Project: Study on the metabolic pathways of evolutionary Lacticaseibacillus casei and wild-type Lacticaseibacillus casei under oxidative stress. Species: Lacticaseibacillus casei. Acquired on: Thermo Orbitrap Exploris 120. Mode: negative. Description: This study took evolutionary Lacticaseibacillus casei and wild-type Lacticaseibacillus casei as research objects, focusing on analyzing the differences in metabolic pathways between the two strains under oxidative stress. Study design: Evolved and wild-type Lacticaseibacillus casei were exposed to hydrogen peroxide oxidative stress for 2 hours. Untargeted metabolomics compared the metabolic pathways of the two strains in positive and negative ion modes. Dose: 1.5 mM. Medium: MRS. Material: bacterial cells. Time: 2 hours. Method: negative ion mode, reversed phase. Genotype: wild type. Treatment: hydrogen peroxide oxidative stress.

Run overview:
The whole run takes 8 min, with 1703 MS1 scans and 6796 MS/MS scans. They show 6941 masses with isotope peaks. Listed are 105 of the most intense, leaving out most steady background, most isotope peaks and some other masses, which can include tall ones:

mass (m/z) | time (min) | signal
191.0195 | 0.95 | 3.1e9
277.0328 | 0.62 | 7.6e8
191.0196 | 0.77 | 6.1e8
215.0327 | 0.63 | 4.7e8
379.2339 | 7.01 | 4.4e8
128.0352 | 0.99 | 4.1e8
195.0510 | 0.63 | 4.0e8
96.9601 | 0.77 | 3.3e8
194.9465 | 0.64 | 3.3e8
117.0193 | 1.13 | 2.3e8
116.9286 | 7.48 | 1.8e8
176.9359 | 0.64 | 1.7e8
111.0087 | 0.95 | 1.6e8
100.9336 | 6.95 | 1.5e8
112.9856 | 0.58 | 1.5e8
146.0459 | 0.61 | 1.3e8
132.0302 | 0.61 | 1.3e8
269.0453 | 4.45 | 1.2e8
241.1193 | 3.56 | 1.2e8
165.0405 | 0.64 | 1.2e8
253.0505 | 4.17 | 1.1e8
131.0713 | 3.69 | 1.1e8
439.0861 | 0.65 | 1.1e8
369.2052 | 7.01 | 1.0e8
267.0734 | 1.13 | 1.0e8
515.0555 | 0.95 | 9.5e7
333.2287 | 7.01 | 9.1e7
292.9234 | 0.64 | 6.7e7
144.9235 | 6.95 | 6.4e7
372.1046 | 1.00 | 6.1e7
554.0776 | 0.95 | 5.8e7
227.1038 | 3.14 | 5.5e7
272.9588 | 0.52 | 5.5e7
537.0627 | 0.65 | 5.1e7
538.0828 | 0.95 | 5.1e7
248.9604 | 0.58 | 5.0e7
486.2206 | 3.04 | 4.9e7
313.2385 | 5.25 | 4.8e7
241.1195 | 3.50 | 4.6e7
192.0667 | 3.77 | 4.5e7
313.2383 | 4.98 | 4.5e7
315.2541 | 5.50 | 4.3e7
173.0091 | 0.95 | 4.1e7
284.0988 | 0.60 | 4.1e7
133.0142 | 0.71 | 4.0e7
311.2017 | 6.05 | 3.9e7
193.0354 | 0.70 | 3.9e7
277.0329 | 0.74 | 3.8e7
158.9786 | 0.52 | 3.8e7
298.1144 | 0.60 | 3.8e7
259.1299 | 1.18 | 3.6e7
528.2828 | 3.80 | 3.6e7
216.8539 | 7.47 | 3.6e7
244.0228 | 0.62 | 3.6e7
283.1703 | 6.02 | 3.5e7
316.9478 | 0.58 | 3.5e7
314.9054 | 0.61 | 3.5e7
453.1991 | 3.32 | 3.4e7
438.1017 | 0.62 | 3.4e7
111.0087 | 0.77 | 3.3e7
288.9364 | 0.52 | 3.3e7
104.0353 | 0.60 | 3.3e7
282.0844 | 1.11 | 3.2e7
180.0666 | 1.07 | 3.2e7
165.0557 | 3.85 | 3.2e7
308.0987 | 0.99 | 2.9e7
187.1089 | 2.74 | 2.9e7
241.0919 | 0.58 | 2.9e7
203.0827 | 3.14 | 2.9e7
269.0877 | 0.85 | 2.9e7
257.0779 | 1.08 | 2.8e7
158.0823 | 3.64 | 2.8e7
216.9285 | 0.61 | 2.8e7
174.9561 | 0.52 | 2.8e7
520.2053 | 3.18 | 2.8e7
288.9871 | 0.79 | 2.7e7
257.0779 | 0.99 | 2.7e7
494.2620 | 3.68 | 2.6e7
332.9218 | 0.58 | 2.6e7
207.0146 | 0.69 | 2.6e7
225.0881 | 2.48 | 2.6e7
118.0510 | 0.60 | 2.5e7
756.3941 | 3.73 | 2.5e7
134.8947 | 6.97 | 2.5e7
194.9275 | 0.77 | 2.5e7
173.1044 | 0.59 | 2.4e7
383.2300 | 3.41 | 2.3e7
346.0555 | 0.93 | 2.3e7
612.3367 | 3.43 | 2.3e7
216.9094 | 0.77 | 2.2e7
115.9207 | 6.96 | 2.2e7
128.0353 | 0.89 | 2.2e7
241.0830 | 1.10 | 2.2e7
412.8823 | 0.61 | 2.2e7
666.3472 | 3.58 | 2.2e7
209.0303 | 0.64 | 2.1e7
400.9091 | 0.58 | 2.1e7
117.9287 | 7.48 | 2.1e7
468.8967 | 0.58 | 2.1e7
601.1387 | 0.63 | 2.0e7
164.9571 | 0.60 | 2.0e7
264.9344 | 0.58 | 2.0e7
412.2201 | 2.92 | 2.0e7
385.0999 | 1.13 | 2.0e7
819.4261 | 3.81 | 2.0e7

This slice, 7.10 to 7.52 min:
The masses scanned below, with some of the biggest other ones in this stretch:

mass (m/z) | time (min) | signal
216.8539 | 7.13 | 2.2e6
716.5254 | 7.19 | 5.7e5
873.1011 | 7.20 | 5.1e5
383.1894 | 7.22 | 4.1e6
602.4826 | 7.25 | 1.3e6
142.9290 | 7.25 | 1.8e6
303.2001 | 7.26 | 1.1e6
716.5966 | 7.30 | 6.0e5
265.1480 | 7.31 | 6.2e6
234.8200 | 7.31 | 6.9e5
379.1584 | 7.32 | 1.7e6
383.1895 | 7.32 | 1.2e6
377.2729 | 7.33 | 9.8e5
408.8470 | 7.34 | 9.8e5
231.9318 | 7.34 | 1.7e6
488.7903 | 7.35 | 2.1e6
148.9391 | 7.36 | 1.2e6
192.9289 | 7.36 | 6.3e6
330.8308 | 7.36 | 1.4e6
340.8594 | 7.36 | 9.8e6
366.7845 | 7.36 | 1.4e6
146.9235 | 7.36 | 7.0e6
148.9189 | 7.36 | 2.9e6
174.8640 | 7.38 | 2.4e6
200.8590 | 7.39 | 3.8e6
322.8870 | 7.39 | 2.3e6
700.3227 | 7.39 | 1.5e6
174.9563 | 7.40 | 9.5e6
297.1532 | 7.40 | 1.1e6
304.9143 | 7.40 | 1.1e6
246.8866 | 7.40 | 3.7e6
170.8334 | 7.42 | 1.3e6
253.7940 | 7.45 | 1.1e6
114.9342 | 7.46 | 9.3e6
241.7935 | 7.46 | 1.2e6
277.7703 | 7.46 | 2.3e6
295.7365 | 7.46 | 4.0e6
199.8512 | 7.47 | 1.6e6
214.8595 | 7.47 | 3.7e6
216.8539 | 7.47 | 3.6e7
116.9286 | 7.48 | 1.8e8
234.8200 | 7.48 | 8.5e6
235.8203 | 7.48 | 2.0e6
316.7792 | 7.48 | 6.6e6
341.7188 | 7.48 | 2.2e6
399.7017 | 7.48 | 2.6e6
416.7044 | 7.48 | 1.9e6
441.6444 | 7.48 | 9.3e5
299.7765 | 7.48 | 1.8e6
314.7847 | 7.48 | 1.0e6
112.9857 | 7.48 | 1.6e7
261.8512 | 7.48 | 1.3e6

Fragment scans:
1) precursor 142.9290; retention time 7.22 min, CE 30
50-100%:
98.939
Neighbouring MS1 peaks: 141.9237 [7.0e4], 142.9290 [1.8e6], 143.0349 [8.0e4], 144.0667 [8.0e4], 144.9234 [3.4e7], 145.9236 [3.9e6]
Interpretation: Reads as inorganic or metal-containing ion. This scan alone may not settle the call. Estimated probability 0.78.

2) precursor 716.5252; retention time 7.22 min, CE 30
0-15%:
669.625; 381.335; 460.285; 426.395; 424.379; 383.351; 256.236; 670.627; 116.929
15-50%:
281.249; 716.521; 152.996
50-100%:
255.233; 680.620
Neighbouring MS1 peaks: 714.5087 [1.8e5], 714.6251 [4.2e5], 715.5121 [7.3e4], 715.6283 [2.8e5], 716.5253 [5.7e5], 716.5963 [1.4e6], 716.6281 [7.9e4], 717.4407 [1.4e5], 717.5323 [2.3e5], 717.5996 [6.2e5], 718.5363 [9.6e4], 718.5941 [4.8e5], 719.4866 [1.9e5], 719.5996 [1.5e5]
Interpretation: C39H75NO8P-; most likely C39H76NO8P as [M-H]-. No structure assigned. Estimated probability 0.95. Class: Glycerophospholipids. The spectrum may be mixed.
Candidates for C39H76NO8P [M-H]-, with the chance of each: LNAPE 16:0/N-18:1, CCCCCCCCC=CCCCCCCCC(=O)NCCOP(=O)(O)OCC(O)COC(=O)CCCCCCCCCCCCCCC: 0.24; CCCCCCC=CCCCCCCCCCC(=O)OCC(O)COP(=O)(O)OCCNC(=O)CCCCCCCCCCCCCCC: 0.03; none of these: 0.73
Peaks: 152.996: C3H6O5P-; 255.233: C16H31O2-; 281.249: C18H33O2-; 424.379: C26H50NO3-; 426.395: C26H52NO3-; 716.521: precursor

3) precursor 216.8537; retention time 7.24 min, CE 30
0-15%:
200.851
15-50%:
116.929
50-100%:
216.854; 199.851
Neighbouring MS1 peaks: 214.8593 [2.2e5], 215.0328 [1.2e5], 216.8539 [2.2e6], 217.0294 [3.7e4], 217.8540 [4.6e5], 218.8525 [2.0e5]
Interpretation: Reads as inorganic or metal-containing ion. Estimated probability 0.80.

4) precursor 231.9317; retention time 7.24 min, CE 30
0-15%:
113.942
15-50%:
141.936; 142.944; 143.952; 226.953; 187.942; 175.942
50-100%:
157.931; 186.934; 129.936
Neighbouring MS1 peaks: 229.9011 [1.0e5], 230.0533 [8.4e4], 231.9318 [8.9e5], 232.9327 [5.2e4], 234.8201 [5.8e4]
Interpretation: Reads as inorganic or metal-containing ion. Estimated probability 0.80.

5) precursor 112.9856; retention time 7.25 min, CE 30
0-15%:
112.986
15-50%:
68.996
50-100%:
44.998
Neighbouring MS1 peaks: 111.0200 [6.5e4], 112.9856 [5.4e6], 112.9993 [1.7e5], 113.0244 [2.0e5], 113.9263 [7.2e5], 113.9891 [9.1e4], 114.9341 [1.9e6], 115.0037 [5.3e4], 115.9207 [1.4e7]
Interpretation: Tentative composition C2F3O2-. Some main peaks are unassigned, so the spectrum may be mixed.

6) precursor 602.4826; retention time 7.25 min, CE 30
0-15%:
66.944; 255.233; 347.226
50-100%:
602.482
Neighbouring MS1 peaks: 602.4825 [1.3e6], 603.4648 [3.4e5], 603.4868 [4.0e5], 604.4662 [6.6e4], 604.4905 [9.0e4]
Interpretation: Tentative composition C34H68NO5S-.

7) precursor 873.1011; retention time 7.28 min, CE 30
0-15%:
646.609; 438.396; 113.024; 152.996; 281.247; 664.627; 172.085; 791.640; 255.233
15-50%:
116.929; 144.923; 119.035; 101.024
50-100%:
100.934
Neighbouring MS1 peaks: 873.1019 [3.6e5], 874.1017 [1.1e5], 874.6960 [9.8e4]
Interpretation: By mass alone: 119.035 C4H7O4-, 113.024 C5H5O3-, 101.024 C4H5O3-.

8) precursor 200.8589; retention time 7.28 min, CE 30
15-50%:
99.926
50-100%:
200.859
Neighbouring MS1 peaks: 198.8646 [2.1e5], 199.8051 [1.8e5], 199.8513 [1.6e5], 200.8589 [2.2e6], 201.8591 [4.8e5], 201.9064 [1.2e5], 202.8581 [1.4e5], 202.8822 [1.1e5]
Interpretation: Reads as inorganic or metal-containing ion. Estimated probability 0.65.

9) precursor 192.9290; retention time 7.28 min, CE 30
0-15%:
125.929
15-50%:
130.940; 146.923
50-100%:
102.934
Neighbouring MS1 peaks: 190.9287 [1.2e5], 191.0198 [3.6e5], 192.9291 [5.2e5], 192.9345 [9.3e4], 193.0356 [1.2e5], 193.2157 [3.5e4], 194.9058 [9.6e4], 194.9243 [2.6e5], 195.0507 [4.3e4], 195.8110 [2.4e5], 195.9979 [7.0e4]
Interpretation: Reads as inorganic or metal-containing ion. Estimated probability 0.80.

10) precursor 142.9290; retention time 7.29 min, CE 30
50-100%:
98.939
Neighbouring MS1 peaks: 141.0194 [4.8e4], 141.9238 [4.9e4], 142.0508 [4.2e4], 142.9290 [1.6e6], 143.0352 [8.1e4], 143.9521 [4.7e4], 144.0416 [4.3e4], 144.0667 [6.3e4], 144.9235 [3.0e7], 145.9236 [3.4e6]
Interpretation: Reads as inorganic or metal-containing ion. Estimated probability 0.80.

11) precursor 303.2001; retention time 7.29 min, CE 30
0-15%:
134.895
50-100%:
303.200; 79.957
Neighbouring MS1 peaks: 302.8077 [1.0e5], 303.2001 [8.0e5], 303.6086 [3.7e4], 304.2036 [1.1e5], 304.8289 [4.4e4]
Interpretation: C16H31O3S-; most likely C16H32O3S as [M-H]-. No structure assigned. This scan alone may not settle the call. Estimated probability 0.92.
Candidates for C16H32O3S [M-H]-, with the chance of each: hexadec-2-ene-1-sulfonic acid, CCCCCCCCCCCCCC=CCS(=O)(=O)O: 0.28; none of these: 0.72

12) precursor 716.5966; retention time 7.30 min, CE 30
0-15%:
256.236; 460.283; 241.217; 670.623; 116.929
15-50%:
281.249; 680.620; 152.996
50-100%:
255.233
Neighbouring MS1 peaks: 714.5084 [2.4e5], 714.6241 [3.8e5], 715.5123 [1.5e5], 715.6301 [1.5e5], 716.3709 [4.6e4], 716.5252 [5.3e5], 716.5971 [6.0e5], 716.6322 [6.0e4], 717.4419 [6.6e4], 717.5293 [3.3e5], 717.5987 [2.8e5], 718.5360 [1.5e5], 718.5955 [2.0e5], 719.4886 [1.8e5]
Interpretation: C42H83ClNO5-; most likely C42H83NO5 as [M+Cl]-. No structure assigned. Estimated probability 0.78. The spectrum may be mixed.
Peaks: 152.996: C4H6ClO4-; 241.217: C15H29O2-; 255.233: C16H31O2-; 281.249: C18H33O2-; 680.620: C42H82NO5- loss of HCl

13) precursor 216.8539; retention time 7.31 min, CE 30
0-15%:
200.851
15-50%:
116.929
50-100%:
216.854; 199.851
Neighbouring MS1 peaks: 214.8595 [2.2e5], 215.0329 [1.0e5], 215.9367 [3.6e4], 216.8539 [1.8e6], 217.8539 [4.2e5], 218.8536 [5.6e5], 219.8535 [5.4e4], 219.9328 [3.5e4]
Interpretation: Reads as inorganic or metal-containing ion. Estimated probability 0.80.

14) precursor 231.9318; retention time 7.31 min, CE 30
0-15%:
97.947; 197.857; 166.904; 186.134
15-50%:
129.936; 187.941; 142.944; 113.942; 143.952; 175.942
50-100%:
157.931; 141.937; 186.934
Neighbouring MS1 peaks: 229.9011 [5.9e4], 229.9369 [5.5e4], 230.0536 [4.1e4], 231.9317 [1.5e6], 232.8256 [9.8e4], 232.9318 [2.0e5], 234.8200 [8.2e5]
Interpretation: Reads as inorganic or metal-containing ion. Estimated probability 0.80.

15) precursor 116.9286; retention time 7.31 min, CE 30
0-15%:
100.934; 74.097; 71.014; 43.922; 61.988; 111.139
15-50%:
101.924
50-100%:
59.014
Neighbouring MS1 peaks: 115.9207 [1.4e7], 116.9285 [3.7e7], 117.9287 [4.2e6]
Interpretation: No annotation.

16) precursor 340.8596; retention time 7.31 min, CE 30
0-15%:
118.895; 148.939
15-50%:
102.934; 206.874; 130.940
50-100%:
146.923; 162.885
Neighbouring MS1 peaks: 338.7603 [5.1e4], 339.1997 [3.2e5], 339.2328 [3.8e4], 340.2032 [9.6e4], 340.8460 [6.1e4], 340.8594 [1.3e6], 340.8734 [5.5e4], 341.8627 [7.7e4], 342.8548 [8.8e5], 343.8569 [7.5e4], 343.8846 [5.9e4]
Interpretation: Reads as inorganic or metal-containing ion. Estimated probability 0.80.

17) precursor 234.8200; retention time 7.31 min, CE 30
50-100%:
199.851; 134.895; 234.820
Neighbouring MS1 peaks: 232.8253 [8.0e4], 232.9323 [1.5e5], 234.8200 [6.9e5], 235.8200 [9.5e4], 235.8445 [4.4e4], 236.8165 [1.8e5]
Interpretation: Reads as inorganic or metal-containing ion. Estimated probability 0.80.

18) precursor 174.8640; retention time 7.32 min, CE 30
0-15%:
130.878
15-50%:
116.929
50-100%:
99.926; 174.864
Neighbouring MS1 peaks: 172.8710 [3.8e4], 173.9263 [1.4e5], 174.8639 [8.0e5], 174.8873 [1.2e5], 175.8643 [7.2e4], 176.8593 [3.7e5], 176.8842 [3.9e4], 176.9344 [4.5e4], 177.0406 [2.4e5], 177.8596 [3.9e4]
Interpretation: Reads as inorganic or metal-containing ion. Estimated probability 0.80.

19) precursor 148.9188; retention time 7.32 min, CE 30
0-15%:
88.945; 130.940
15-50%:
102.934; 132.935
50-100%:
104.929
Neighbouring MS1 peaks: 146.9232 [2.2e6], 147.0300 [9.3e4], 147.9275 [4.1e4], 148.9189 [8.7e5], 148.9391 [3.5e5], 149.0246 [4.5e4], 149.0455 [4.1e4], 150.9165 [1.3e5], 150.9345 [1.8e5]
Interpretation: Reads as inorganic or metal-containing ion. Estimated probability 0.80.

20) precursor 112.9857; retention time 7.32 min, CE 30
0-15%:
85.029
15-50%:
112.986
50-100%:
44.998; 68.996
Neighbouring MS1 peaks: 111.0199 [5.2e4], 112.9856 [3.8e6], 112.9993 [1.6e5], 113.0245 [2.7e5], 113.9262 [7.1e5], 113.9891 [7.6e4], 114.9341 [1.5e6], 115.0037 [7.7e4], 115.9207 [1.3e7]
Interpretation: The ion is C2F3O2-. Some main peaks are unassigned, so the spectrum may be mixed.

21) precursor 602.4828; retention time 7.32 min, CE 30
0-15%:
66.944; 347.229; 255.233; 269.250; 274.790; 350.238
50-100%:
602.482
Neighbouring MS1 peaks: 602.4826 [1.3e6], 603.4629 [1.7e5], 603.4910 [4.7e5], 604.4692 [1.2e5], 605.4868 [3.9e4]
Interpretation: Tentative composition C34H68NO5S-.

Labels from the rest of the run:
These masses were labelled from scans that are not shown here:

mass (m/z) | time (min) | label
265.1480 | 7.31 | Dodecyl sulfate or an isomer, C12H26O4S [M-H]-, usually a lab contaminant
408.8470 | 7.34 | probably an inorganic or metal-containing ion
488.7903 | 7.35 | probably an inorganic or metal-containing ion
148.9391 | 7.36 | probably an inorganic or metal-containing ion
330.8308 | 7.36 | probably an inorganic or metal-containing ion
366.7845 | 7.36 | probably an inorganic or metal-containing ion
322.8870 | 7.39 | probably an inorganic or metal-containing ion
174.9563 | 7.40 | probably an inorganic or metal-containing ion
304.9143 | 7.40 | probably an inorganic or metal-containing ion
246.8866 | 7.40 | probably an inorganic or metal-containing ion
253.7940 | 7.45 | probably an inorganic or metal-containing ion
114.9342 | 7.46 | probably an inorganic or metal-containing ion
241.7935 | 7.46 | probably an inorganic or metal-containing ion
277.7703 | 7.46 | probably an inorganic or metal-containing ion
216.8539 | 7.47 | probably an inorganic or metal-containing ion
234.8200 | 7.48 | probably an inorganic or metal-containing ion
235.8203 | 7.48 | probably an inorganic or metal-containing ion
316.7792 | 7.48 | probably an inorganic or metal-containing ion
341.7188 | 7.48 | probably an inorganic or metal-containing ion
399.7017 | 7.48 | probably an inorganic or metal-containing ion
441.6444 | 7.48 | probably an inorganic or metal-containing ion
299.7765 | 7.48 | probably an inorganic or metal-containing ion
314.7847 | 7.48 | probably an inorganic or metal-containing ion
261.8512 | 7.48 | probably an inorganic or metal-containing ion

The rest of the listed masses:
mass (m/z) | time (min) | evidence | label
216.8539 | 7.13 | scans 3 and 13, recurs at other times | probably an inorganic or metal-containing ion (perhaps background, or a peak's tail)
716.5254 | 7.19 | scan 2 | probably C39H76NO8P [M-H]- (the spectrum may be mixed)
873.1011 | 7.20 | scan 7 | unlabelled
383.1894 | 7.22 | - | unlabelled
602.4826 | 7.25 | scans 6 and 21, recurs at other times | tentatively C34H68NO5S- (perhaps background, or a peak's tail)
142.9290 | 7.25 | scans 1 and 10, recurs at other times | probably an inorganic or metal-containing ion (perhaps background, or a peak's tail)
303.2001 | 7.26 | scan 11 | probably C16H32O3S [M-H]-
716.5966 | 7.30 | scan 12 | probably C42H83NO5 [M+Cl]- (the spectrum may be mixed)
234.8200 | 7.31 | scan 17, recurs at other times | probably an inorganic or metal-containing ion (perhaps background, or a peak's tail)
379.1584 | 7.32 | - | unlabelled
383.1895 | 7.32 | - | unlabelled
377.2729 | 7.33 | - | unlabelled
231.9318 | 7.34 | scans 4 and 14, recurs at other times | probably an inorganic or metal-containing ion (perhaps background, or a peak's tail)
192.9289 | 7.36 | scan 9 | probably an inorganic or metal-containing ion
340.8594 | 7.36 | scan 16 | probably an inorganic or metal-containing ion
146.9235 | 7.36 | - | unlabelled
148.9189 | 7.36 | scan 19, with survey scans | probably an isotope peak of 146.9235
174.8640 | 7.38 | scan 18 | probably an inorganic or metal-containing ion
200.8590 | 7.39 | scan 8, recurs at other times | probably an inorganic or metal-containing ion (perhaps background, or a peak's tail)
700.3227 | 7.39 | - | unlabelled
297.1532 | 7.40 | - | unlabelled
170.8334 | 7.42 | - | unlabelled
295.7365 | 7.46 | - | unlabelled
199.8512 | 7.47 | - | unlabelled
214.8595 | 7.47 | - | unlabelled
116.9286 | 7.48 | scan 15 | unlabelled
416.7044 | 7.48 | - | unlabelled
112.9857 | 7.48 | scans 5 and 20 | tentatively C2F3O2- (the spectrum may be mixed)